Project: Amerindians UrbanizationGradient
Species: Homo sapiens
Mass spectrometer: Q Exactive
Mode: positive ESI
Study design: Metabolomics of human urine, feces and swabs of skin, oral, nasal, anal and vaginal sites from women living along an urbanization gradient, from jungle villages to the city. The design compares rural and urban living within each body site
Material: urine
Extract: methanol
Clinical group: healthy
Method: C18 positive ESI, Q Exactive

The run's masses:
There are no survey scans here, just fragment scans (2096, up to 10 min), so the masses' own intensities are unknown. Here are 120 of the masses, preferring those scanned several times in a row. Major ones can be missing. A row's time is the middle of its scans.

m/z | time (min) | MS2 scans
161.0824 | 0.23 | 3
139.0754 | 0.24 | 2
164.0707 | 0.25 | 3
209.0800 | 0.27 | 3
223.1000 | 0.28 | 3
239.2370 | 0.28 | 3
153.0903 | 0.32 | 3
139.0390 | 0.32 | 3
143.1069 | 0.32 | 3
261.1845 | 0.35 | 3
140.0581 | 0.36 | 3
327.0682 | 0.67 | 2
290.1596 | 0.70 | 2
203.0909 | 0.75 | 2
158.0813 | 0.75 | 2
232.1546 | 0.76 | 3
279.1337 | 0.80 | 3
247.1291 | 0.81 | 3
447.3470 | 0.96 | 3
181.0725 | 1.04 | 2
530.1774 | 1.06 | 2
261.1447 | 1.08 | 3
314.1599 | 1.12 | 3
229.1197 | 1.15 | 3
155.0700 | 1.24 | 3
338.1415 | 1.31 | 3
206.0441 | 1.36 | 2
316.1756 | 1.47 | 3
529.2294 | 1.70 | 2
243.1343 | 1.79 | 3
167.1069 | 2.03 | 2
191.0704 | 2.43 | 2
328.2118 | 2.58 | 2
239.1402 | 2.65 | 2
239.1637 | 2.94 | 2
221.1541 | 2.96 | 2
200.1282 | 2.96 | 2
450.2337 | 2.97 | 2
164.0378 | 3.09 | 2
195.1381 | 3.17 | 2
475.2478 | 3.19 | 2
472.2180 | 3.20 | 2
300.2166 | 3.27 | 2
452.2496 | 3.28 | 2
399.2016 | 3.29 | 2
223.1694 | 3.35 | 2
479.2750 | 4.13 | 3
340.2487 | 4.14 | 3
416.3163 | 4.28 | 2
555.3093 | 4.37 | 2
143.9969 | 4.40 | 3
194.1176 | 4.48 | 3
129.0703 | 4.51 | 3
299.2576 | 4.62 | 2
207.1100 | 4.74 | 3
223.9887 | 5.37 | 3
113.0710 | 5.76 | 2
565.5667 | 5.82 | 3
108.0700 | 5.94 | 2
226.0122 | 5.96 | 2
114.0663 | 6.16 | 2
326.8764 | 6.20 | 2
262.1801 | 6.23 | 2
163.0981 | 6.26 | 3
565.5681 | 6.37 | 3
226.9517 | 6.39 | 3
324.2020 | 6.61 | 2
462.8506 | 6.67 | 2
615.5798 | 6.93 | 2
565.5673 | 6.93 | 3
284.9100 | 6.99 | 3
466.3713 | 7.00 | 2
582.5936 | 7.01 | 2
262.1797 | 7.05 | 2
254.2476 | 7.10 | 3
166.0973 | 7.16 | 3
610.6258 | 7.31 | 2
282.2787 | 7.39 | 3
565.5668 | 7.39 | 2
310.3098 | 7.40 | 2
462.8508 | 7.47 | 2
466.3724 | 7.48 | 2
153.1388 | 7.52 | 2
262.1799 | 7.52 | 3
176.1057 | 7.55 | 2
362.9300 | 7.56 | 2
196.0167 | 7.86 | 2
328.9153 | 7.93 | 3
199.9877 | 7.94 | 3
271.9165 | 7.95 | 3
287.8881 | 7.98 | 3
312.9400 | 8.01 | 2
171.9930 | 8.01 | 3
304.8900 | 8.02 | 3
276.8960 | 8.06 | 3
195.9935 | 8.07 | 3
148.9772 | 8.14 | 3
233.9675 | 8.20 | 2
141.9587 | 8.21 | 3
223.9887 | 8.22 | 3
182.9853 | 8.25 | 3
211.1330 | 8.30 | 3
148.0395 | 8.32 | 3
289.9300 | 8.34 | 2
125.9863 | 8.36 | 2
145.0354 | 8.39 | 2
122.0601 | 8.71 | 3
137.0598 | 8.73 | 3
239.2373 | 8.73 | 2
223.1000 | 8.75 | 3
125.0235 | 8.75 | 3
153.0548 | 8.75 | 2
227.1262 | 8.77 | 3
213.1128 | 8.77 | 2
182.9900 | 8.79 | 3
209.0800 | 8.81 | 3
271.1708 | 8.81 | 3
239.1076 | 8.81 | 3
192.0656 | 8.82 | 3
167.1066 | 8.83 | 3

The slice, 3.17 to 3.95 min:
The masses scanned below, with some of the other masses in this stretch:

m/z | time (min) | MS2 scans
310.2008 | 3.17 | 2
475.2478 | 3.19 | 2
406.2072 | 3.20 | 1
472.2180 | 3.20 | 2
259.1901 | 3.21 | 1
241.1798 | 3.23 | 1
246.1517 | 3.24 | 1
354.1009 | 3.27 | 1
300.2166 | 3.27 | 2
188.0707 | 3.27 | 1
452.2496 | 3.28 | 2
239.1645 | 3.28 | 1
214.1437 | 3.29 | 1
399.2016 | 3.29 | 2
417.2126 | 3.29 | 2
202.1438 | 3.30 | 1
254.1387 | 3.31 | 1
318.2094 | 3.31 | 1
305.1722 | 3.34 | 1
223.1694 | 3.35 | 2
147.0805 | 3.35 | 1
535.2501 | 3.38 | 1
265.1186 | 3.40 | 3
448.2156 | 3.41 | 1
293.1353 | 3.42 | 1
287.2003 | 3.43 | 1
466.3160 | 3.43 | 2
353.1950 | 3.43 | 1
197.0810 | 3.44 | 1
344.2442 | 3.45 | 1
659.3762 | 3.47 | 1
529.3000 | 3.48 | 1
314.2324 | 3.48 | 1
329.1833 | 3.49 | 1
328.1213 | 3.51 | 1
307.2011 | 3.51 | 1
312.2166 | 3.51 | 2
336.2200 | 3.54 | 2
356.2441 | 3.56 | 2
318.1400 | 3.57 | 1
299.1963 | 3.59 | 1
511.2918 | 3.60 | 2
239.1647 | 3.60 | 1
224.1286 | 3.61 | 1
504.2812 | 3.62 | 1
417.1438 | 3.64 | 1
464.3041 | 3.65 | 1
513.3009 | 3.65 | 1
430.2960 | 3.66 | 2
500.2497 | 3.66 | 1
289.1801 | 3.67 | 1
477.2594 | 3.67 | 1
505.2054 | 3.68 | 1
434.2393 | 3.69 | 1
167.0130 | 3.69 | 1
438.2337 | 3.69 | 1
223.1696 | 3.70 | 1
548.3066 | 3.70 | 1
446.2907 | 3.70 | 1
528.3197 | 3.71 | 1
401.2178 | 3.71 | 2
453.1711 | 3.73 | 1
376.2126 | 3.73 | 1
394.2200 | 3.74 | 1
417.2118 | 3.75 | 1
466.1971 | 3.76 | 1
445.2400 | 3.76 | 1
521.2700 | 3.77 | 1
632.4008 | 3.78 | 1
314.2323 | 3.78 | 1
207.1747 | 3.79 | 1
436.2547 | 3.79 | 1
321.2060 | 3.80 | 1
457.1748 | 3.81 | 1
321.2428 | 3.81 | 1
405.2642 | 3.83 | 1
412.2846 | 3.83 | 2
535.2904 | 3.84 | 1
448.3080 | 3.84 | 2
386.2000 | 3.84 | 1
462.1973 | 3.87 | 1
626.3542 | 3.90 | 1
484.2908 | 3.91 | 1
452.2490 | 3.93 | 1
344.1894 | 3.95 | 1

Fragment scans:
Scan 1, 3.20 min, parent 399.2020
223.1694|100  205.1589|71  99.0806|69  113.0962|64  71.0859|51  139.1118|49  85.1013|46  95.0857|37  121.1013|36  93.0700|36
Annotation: Ion formula C20H31O8+; adduct and structure open.
Annotated peaks:
  71.0859: C5H11+
  85.1013: C6H13+
  93.0700: C7H9+
  95.0857: C7H11+
  99.0806: C6H11O+
  113.0962: C7H13O+
  121.1013: C9H13+
  139.1118: C9H15O+
  205.1589: C14H21O+
  223.1694: C14H23O2+

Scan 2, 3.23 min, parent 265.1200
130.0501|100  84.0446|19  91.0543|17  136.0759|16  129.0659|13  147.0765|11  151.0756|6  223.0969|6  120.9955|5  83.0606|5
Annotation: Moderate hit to Phenylacetylglutamine, NC(=O)CCC(NC(=O)Cc1ccccc1)C(=O)O; C13H16N2O4 as [M+H]+. The formula is firmer than the structure. Compound class: Carboxylic acids and derivatives.
Annotated peaks:
  83.0606: C4H7N2+
  84.0446: C4H6NO+
  91.0543: C7H7+
  129.0659: C5H9N2O2+
  130.0501: C5H8NO3+
  136.0759: C8H10NO+
  147.0765: C5H11N2O3+

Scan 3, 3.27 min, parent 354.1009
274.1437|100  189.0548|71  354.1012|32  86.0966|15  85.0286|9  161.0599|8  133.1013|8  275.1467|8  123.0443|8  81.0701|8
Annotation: C16H20NO6S+; most likely C16H19NO6S as [M+H]+. No structure assigned.
Possible structures for C16H19NO6S [M+H]+ (probability):
  O=C(C=CC=Cc1ccc(OS(=O)(=O)O)c(O)c1)N1CCCCC1 (in silico) (6%)
  O=C(C=CC=Cc1ccc(O)c(OS(=O)(=O)O)c1)N1CCCCC1 (in silico) (5%)
  none of these (89%)
Annotated peaks:
  81.0701: C6H9+
  85.0286: C4H5O2+
  86.0966: C5H12N+
  123.0443: C7H7O2+
  133.1013: C10H13+
  161.0599: C10H9O2+
  189.0548: C11H9O3+
  274.1437: C16H20NO3+ (loss of SO3)
  354.1012: C16H20NO6S+ precursor

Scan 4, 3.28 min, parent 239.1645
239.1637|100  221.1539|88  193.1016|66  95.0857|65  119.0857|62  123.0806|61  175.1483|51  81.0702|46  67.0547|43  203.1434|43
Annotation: Ion formula C14H23O3+; adduct and structure open.
Annotated peaks:
  67.0547: C5H7+
  81.0702: C6H9+
  95.0857: C7H11+
  119.0857: C9H11+
  123.0806: C8H11O+
  175.1483: C13H19+ (loss of CH2O2 + H2O)
  203.1434: C14H19O+ (loss of 2 H2O)
  221.1539: C14H21O2+ (loss of H2O)
  239.1637: C14H23O3+ precursor

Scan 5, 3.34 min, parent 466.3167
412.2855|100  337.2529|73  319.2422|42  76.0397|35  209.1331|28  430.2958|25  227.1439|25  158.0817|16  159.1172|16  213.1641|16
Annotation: glycocholic acid, C26H43NO6, [M+H]+, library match (level 2). SMILES CC(CCC(=O)NCC(=O)O)C1CCC2C3C(O)CC4CC(O)CCC4(C)C3CC(O)C12C. (Lipids and lipid-like molecules > Steroids and steroid derivatives).
Annotated peaks:
  76.0397: C2H6NO2+
  158.0817: C7H12NO3+ (piece *C(C)CCC(=O)NCC(=O)O)
  159.1172: C12H15+
  209.1331: C16H17+
  213.1641: C16H21+
  227.1439: C16H19O+
  319.2422: C24H31+
  337.2529: C24H33O+
  412.2855: C26H38NO3+ (loss of 3 H2O)
  430.2958: C26H40NO4+ (loss of 2 H2O)

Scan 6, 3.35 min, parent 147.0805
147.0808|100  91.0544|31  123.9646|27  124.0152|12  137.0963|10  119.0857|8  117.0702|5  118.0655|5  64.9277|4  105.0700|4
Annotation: Ion formula C10H11O+; adduct and structure open.

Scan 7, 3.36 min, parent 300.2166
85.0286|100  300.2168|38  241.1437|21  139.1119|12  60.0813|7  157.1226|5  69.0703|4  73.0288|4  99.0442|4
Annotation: CAR 9:1, C16H29NO4, [M+H]+; acylcarnitine by its class-specific fragments.
Annotated peaks:
  60.0813: C3H10N+
  69.0703: C5H9+
  85.0286: C4H5O2+
  139.1119: C9H15O+
  157.1226: C9H17O2+
  241.1437: C13H21O4+ (loss of C3H9N)
  300.2168: C16H30NO4+ precursor

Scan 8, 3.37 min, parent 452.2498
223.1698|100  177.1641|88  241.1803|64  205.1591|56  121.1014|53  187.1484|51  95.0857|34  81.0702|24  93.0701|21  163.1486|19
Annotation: C20H38NO10+; most likely C20H34O10 as [M+NH4]+. No structure assigned.
Annotated peaks:
  81.0702: C6H9+
  93.0701: C7H9+
  95.0857: C7H11+
  121.1014: C9H13+
  163.1486: C12H19+
  177.1641: C13H21+
  187.1484: C14H19+
  205.1591: C14H21O+
  223.1698: C14H23O2+
  241.1803: C14H25O3+

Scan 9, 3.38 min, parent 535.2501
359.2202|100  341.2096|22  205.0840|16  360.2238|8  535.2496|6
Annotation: C26H40NaO10+; most likely C26H40O10 as [M+Na]+. No structure assigned.
Annotated peaks:
  205.0840: C10H14NaO3+
  341.2096: C20H30NaO3+
  359.2202: C20H32NaO4+
  535.2496: C26H40NaO10+ precursor

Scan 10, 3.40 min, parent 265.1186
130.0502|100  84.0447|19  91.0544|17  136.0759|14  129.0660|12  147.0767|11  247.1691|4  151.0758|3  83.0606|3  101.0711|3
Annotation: Level 2: Phenylacetylglutamine | C13H16N2O4 | [M+H]+ | NC(=O)CCC(NC(=O)Cc1ccccc1)C(=O)O.
Annotated peaks:
  83.0606: C4H7N2+
  84.0447: C4H6NO+
  91.0544: C7H7+ benzyl/tropylium
  101.0711: C4H9N2O+
  129.0660: C5H9N2O2+
  130.0502: C5H8NO3+ (piece *C(CCC(N)=O)C(=O)O)
  136.0759: C8H10NO+ (piece *NC(=O)Cc1ccccc1)
  147.0767: C5H11N2O3+ (piece *NC(CCC(N)=O)C(=O)O)

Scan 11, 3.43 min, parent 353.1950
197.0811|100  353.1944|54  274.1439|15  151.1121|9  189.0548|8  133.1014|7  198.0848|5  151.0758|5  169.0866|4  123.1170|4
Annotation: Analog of 5'-Carboxy-alpha-chromanol (Cc1c(C)c2c(c(C)c1O)CCC(C)(CCCC(C)C(=O)O)O2); mass difference +31.9898, +O2. Formula C19H28O6, [M+H]+. Likely change: two more oxygens. The formula is firmer than the structure.
Annotated peaks:
  123.1170: C9H15+
  133.1014: C10H13+
  151.0758: C9H11O2+
  151.1121: C10H15O+
  169.0866: C9H13O3+
  197.0811: C10H13O4+
  353.1944: C19H29O6+ precursor

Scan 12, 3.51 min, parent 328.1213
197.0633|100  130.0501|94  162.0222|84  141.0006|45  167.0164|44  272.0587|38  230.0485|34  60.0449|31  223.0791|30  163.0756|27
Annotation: C15H22NO5S+; most likely C15H21NO5S as [M+H]+. No structure assigned. Likely class: Carboxylic acids and derivatives.
Possible structures for C15H21NO5S [M+H]+ (probability):
  CC(=O)NC(CSc1cc(O)c(C(C)(C)C)cc1O)C(=O)O (in silico) (9%)
  CC(=O)NC(CSc1c(O)ccc(O)c1C(C)(C)C)C(=O)O (in silico) (3%)
  none of these (88%)
Annotated peaks:
  60.0449: C2H6NO+
  130.0501: C5H8NO3+
  141.0006: C6H5O2S+
  162.0222: C5H8NO3S+
  163.0756: C10H11O2+
  167.0164: C8H7O2S+
  197.0633: C10H13O2S+
  223.0791: C12H15O2S+
  230.0485: C9H12NO4S+ (loss of C6H10O)
  272.0587: C11H14NO5S+ (loss of C4H8)

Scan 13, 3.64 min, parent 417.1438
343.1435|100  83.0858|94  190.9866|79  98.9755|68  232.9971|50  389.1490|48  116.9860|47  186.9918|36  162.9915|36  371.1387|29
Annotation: Reads as metal adduct ion.

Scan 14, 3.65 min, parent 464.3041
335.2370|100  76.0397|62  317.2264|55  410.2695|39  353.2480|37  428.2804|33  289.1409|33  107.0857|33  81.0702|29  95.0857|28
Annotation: Tentatively 7-oxo-glycodeoxycholate, CC(CCC(=O)NCC(=O)O)C1CCC2C3C(=O)CC4CC(O)CCC4(C)C3CC(O)C12C or a related isomer (C26H41NO6, [M+H]+). Likely class: Steroids and steroid derivatives.
Possible structures for C26H41NO6 [M+H]+ (probability):
  7-oxo-glycodeoxycholate, CC(CCC(=O)NCC(=O)O)C1CCC2C3C(=O)CC4CC(O)CCC4(C)C3CC(O)C12C (16%)
  none of these (84%)
Annotated peaks:
  76.0397: C2H6NO2+
  81.0702: C6H9+
  95.0857: C7H11+
  107.0857: C8H11+
  317.2264: C24H29+
  335.2370: C24H31O+
  353.2480: C24H33O2+
  410.2695: C26H36NO3+ (loss of 3 H2O)
  428.2804: C26H38NO4+ (loss of 2 H2O)

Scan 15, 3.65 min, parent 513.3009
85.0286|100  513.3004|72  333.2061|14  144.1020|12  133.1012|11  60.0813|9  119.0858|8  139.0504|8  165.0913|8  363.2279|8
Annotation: Fragments with one fitting formula: 144.1020 C7H14NO2+, 139.0504 C6H7N2O2+, 133.1012 C10H13+, 119.0858 C9H11+, 85.0286 C4H5O2+, 60.0813 C3H10N+. Possible markers: 85.0286 (the acylcarnitine marker). Ranked ion formulas (unconfirmed): C22H45N2O11+ 0.28.

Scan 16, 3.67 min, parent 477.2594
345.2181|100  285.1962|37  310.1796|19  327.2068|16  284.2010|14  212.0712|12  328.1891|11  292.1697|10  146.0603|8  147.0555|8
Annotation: C25H37N2O7+; most likely C25H36N2O7 as [M+H]+. No structure assigned.
Annotated peaks:
  146.0603: C9H8NO+
  147.0555: C8H7N2O+
  212.0712: C13H10NO2+
  284.2010: C19H26NO+
  285.1962: C18H25N2O+
  310.1796: C20H24NO2+
  327.2068: C20H27N2O2+
  328.1891: C17H28O6+•
  345.2181: C20H29N2O3+

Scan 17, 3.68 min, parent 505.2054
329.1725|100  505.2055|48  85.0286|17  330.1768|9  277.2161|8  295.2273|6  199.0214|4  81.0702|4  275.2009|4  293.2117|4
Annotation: C24H34NaO10+; most likely C24H34O10 as [M+Na]+. No structure assigned.
Annotated peaks:
  85.0286: C4H5O2+
  199.0214: C6H8NaO6+
  277.2161: C18H29O2+
  295.2273: C18H31O3+
  329.1725: C18H26NaO4+
  505.2055: C24H34NaO10+ precursor

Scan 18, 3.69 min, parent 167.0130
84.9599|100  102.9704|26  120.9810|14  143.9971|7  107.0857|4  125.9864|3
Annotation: Reads as inorganic or metal-containing ion.

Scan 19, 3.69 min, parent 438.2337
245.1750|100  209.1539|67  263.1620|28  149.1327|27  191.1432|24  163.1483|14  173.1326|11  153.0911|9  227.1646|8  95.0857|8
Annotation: C19H36NO10+; most likely C19H32O10 as [M+NH4]+. No structure assigned.
Annotated peaks:
  95.0857: C7H11+
  149.1327: C11H17+
  153.0911: C9H13O2+
  163.1483: C12H19+
  173.1326: C13H17+
  191.1432: C13H19O+
  209.1539: C13H21O2+
  227.1646: C13H23O3+
  245.1750: C13H25O4+

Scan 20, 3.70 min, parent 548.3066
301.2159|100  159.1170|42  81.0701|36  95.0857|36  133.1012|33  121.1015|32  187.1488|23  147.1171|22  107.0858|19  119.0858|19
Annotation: C26H46NO11+; most likely C26H42O11 as [M+NH4]+. No structure assigned.
Annotated peaks:
  81.0701: C6H9+
  95.0857: C7H11+
  107.0858: C8H11+
  119.0858: C9H11+
  121.1015: C9H13+
  133.1012: C10H13+
  147.1171: C11H15+
  159.1170: C12H15+
  187.1488: C14H19+
  301.2159: C20H29O2+

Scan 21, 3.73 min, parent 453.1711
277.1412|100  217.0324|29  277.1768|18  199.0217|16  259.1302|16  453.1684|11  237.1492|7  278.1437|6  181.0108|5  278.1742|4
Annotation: Ion formula probably C20H30NaO10+. This scan alone may not settle the call.
Annotated peaks:
  181.0108: C6H6NaO5+
  199.0217: C6H8NaO6+
  217.0324: C6H10NaO7+
  237.1492: C14H21O3+
  259.1302: C14H20NaO3+
  277.1412: C14H22NaO4+
  277.1768: C15H26NaO3+
  453.1684: C20H30NaO10+ precursor

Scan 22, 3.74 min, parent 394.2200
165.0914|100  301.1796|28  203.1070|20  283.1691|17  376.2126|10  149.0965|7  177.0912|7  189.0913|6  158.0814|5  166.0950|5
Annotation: C21H32NO6+; most likely C21H31NO6 as [M+H]+. No structure assigned.
Annotated peaks:
  149.0965: C10H13O+
  158.0814: C7H12NO3+
  165.0914: C10H13O2+
  177.0912: C11H13O2+
  189.0913: C12H13O2+
  203.1070: C13H15O2+
  283.1691: C19H23O2+
  301.1796: C19H25O3+ (loss of C2H7NO3)
  376.2126: C21H30NO5+ (loss of H2O)

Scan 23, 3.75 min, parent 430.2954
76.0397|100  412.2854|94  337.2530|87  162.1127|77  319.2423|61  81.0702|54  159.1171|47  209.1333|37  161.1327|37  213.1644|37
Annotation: C26H43NO6, seen as [M+H-2H2O]+. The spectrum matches glycocholic acid, CC(CCC(=O)NCC(=O)O)C1CCC2C3C(O)CC4CC(O)CCC4(C)C3CC(O)C12C (MSI level 2). Belongs to Lipids and lipid-like molecules / Steroids and steroid derivatives.
Annotated peaks:
  76.0397: C2H6NO2+
  81.0702: C6H9+
  159.1171: C12H15+
  161.1327: C12H17+
  209.1333: C16H17+
  213.1644: C16H21+
  319.2423: C24H31+
  337.2530: C24H33O+ (loss of C2H7NO3)
  412.2854: C26H38NO3+ (loss of H2O)

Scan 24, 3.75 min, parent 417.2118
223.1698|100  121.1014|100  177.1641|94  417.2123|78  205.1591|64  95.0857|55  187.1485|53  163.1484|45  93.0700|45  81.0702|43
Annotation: Ion formula probably C20H33O9+.
Annotated peaks:
  81.0702: C6H9+
  93.0700: C7H9+
  95.0857: C7H11+
  121.1014: C9H13+
  163.1484: C12H19+
  177.1641: C13H21+
  187.1485: C14H19+
  205.1591: C14H21O+
  223.1698: C14H23O2+
  417.2123: C20H33O9+ precursor

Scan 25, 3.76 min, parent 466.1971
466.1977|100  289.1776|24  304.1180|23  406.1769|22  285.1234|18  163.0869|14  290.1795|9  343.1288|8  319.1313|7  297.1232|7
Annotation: C25H28N3O6+; most likely C25H27N3O6 as [M+H]+. No structure assigned. Likely class: Tetrapyrroles and derivatives.
Possible structures for C25H27N3O6 [M+H]+ (probability):
  Uroerythrin, C=CC1=C(C)C(=O)N=C1C=c1[nH]c(=Cc2[nH]c(O)c(C)c2CCC(=O)O)c(CCC(=O)O)c1C (29%)
  C=CC1=C(C)C(=Cc2[nH]c(C=C3NC(=O)C(C)=C3CCC(=O)O)c(CCC(=O)O)c2C)NC1=O (25%)
  none of these (46%)
Annotated peaks:
  163.0869: C9H11N2O+
  285.1234: C16H17N2O3+
  297.1232: C17H17N2O3+
  304.1180: C16H18NO5+
  319.1313: C19H17N3O2+•
  343.1288: C18H19N2O5+
  406.1769: C23H24N3O4+ (loss of C2H4O2)
  466.1977: C25H28N3O6+ precursor

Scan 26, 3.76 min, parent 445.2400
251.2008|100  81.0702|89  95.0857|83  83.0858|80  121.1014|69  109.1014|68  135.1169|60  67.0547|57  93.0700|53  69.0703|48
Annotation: Ion formula probably C20H38NaO9+. Another ion of the same compound would help confirm this.
Annotated peaks:
  67.0547: C5H7+
  69.0703: C5H9+
  81.0702: C6H9+
  83.0858: C6H11+
  93.0700: C7H9+
  95.0857: C7H11+
  109.1014: C8H13+
  121.1014: C9H13+
  135.1169: C10H15+
  251.2008: C16H27O2+

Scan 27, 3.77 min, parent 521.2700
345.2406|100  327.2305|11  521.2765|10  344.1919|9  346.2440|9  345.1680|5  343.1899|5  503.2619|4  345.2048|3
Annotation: C26H42NaO9+; most likely C26H42O9 as [M+Na]+. No structure assigned.
Annotated peaks:
  327.2305: C20H32NaO2+
  343.1899: C19H28NaO4+
  345.1680: C18H26NaO5+
  345.2406: C20H34NaO3+
  503.2619: C26H40NaO8+ (loss of H2O)
  521.2765: C26H42NaO9+ precursor

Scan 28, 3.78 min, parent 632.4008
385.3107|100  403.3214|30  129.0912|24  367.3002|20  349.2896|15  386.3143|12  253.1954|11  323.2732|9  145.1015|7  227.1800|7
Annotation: C32H58NO11+; most likely C32H54O11 as [M+NH4]+. No structure assigned.

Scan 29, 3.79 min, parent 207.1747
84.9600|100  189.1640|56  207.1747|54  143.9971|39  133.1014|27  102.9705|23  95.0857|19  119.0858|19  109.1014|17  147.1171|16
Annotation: Ion formula C14H23O+; adduct and structure open. Possibly formed in the source.
Annotated peaks:
  95.0857: C7H11+
  109.1014: C8H13+ (loss of C6H10O)
  119.0858: C9H11+ (loss of C5H12O)
  133.1014: C10H13+ (loss of C4H10O)
  147.1171: C11H15+ (loss of C3H8O)
  189.1640: C14H21+ (loss of H2O)
  207.1747: C14H23O+ precursor

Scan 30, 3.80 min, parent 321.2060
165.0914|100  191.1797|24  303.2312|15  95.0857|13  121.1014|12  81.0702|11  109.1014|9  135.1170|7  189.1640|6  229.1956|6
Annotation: Formula C19H28O4, ion [M+H]+. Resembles 5'-Carboxy-alpha-chromanol (Cc1c(C)c2c(c(C)c1O)CCC(C)(CCCC(C)C(=O)O)O2) but not peak for peak; possibly an isomer.
Annotated peaks:
  81.0702: C6H9+
  95.0857: C7H11+
  109.1014: C8H13+
  121.1014: C9H13+
  135.1170: C10H15+
  165.0914: C10H13O2+

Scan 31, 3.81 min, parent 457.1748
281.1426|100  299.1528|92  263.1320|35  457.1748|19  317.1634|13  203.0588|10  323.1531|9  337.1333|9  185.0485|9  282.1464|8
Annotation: Ion formula probably C22H26ClN6O3+. Another ion of the same compound would help confirm this.
Annotated peaks:
  185.0485: C8H10ClN2O+
  203.0588: C8H12ClN2O2+
  263.1320: C15H20ClN2+
  281.1426: C15H22ClN2O+
  337.1333: C17H22ClN2O3+
  457.1748: C22H26ClN6O3+ precursor

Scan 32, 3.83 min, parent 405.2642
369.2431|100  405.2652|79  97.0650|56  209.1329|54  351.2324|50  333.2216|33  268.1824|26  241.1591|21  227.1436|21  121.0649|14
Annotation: Tentatively 7alpha,12alpha-dihydroxy-3-oxochol-4-en-24-oate, CC(CCC(=O)O)C1CCC2C3C(O)CC4=CC(=O)CCC4(C)C3CC(O)C12C or a related isomer (C24H36O5, [M+H]+). Likely class: Steroids and steroid derivatives.
Possible structures for C24H36O5 [M+H]+ (probability):
  7alpha,12alpha-dihydroxy-3-oxochol-4-en-24-oate, CC(CCC(=O)O)C1CCC2C3C(O)CC4=CC(=O)CCC4(C)C3CC(O)C12C (36%)
  3alpha,12alpha-Dihydroxy-6-oxo-5beta-chol-7-en-24-oic Acid, CC(CCC(=O)O)C1CCC2C3=CC(=O)C4CC(O)CCC4(C)C3CC(O)C21C (12%)
  none of these (52%)
Annotated peaks:
  97.0650: C6H9O+
  121.0649: C8H9O+
  209.1329: C16H17+
  227.1436: C16H19O+
  241.1591: C17H21O+
  268.1824: C19H24O+•
  333.2216: C24H29O+
  351.2324: C24H31O2+ (loss of 3 H2O)
  369.2431: C24H33O3+ (loss of 2 H2O)
  405.2652: C24H37O5+ precursor

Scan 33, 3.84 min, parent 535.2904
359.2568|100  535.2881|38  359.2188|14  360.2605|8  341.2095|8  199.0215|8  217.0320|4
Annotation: C27H44NaO9+; most likely C27H44O9 as [M+Na]+. No structure assigned.
Annotated peaks:
  199.0215: C6H8NaO6+
  341.2095: C20H30NaO3+
  359.2188: C20H32NaO4+
  359.2568: C21H36NaO3+
  535.2881: C27H44NaO9+ precursor

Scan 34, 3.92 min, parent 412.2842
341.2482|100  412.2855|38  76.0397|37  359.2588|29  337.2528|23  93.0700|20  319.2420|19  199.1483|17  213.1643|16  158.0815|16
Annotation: Ion formula C26H38NO3+; adduct and structure open.
Annotated peaks:
  76.0397: C2H6NO2+
  93.0700: C7H9+
  158.0815: C7H12NO3+
  199.1483: C15H19+
  213.1643: C16H21+
  319.2420: C24H31+ (loss of C2H7NO3)
  337.2528: C24H33O+ (loss of C2H5NO2)
  341.2482: C23H33O2+ (loss of C3H5NO)
  359.2588: C23H35O3+ (loss of C3H3N)
  412.2855: C26H38NO3+ precursor

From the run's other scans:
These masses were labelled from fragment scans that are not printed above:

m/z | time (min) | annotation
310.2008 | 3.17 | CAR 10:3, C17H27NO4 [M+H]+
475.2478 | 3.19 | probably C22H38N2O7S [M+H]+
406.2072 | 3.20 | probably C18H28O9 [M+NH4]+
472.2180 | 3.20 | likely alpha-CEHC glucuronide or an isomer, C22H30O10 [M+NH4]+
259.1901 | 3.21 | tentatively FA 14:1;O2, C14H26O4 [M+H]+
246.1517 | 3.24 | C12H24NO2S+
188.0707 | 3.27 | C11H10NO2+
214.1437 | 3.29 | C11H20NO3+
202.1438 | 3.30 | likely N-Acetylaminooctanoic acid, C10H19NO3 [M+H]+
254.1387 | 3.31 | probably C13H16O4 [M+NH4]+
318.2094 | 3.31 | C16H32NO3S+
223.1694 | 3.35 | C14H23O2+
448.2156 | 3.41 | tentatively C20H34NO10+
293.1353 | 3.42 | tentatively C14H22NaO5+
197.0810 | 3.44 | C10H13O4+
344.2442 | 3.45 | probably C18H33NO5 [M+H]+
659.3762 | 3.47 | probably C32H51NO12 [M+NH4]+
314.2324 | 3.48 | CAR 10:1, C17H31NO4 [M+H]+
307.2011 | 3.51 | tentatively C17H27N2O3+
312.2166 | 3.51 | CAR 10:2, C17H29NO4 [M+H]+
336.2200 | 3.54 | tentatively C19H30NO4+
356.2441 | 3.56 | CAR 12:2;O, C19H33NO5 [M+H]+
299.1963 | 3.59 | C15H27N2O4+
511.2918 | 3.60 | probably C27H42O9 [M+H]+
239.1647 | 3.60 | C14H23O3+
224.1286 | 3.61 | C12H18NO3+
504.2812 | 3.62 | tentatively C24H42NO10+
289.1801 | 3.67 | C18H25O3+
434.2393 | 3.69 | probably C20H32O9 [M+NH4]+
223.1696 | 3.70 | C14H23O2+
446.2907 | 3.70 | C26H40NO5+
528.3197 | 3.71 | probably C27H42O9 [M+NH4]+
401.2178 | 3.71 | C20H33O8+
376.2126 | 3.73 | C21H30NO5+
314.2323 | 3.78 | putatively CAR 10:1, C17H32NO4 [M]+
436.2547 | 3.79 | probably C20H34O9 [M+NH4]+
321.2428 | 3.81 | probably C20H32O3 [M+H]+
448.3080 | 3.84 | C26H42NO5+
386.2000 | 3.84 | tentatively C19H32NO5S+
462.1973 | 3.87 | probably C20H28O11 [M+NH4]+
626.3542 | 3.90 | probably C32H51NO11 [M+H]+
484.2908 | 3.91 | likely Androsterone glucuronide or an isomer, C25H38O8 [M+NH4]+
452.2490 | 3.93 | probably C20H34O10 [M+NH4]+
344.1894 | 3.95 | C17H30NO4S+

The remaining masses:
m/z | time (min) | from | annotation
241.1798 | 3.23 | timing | probably [M+H-H2O]+ of the molecule that gives 259.1901 (tentatively FA 14:1;O2)
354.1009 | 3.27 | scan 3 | probably C16H19NO6S [M+H]+
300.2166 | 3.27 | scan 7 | CAR 9:1, C16H29NO4 [M+H]+
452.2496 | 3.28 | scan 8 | probably C20H34O10 [M+NH4]+
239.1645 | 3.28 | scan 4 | C14H23O3+
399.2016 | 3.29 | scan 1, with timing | probably [M+H-2H2O]+ of the molecule that gives 452.2496 (C20H34O10)
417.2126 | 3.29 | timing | probably [M+H-H2O]+ of the molecule that gives 452.2496 (C20H34O10)
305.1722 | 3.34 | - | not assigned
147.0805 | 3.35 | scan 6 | probably C10H11O+
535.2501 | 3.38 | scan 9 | probably C26H40O10 [M+Na]+
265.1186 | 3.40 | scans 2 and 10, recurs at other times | putatively Phenylacetylglutamine, C13H16N2O4 [M+H]+ (perhaps background, or a peak's tail)
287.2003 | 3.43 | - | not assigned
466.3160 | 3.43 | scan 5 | putatively glycocholic acid, C26H43NO6 [M+H]+
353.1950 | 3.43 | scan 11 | probably C19H28O6 [M+H]+
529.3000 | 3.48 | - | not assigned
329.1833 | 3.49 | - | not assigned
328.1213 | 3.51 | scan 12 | probably C15H21NO5S [M+H]+
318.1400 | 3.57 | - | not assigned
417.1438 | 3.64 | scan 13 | probably a metal adduct ion
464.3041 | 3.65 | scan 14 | tentatively 7-oxo-glycodeoxycholate or an isomer, C26H41NO6 [M+H]+
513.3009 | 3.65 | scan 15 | not assigned
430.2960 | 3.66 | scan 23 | putatively glycocholic acid, C26H43NO6 [M+H-2H2O]+
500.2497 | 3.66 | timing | probably [M+NH4]+ of the molecule that gives 505.2054 (C24H34O10)
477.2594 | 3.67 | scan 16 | probably C25H36N2O7 [M+H]+
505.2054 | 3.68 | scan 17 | probably C24H34O10 [M+Na]+
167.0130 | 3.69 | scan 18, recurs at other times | probably an inorganic or metal-containing ion (perhaps background, or a peak's tail)
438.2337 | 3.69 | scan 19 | probably C19H32O10 [M+NH4]+
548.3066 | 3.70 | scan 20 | probably C26H42O11 [M+NH4]+
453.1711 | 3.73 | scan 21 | tentatively C20H30NaO10+
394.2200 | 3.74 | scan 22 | probably C21H31NO6 [M+H]+
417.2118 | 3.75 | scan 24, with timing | probably [M+H]+ of the molecule that gives 434.2393 (C20H32O9)
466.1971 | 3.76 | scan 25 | probably C25H27N3O6 [M+H]+
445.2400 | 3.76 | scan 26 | tentatively C20H38NaO9+
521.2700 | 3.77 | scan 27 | probably C26H42O9 [M+Na]+
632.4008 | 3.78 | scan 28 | probably C32H54O11 [M+NH4]+
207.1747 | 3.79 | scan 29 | C14H23O+
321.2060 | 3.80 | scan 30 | tentatively 5'-Carboxy-alpha-chromanol or an isomer, C19H28O4 [M+H]+
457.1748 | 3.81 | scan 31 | tentatively C22H26ClN6O3+
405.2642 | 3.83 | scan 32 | tentatively 7alpha,12alpha-dihydroxy-3-oxochol-4-en-24-oate or an isomer, C24H36O5 [M+H]+
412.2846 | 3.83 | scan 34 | C26H38NO3+
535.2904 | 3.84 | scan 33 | probably C27H44O9 [M+Na]+

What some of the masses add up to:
- At 3.21 min, 2 masses probably come from one molecule, tentatively FA 14:1;O2 (C14H26O4): 259.1901 [M+H]+ and 241.1798 [M+H-H2O]+.
- At 3.28 min, 3 masses probably come from one molecule, C20H34O10: 452.2496 [M+NH4]+, 417.2126 [M+H-H2O]+ and 399.2016 [M+H-2H2O]+.
- At 3.68 min, 2 masses probably come from one molecule, C24H34O10: 505.2054 [M+Na]+ and 500.2497 [M+NH4]+.
- At 3.69 min, 2 masses probably come from one molecule, C20H32O9: 434.2393 [M+NH4]+ and 417.2118 [M+H]+.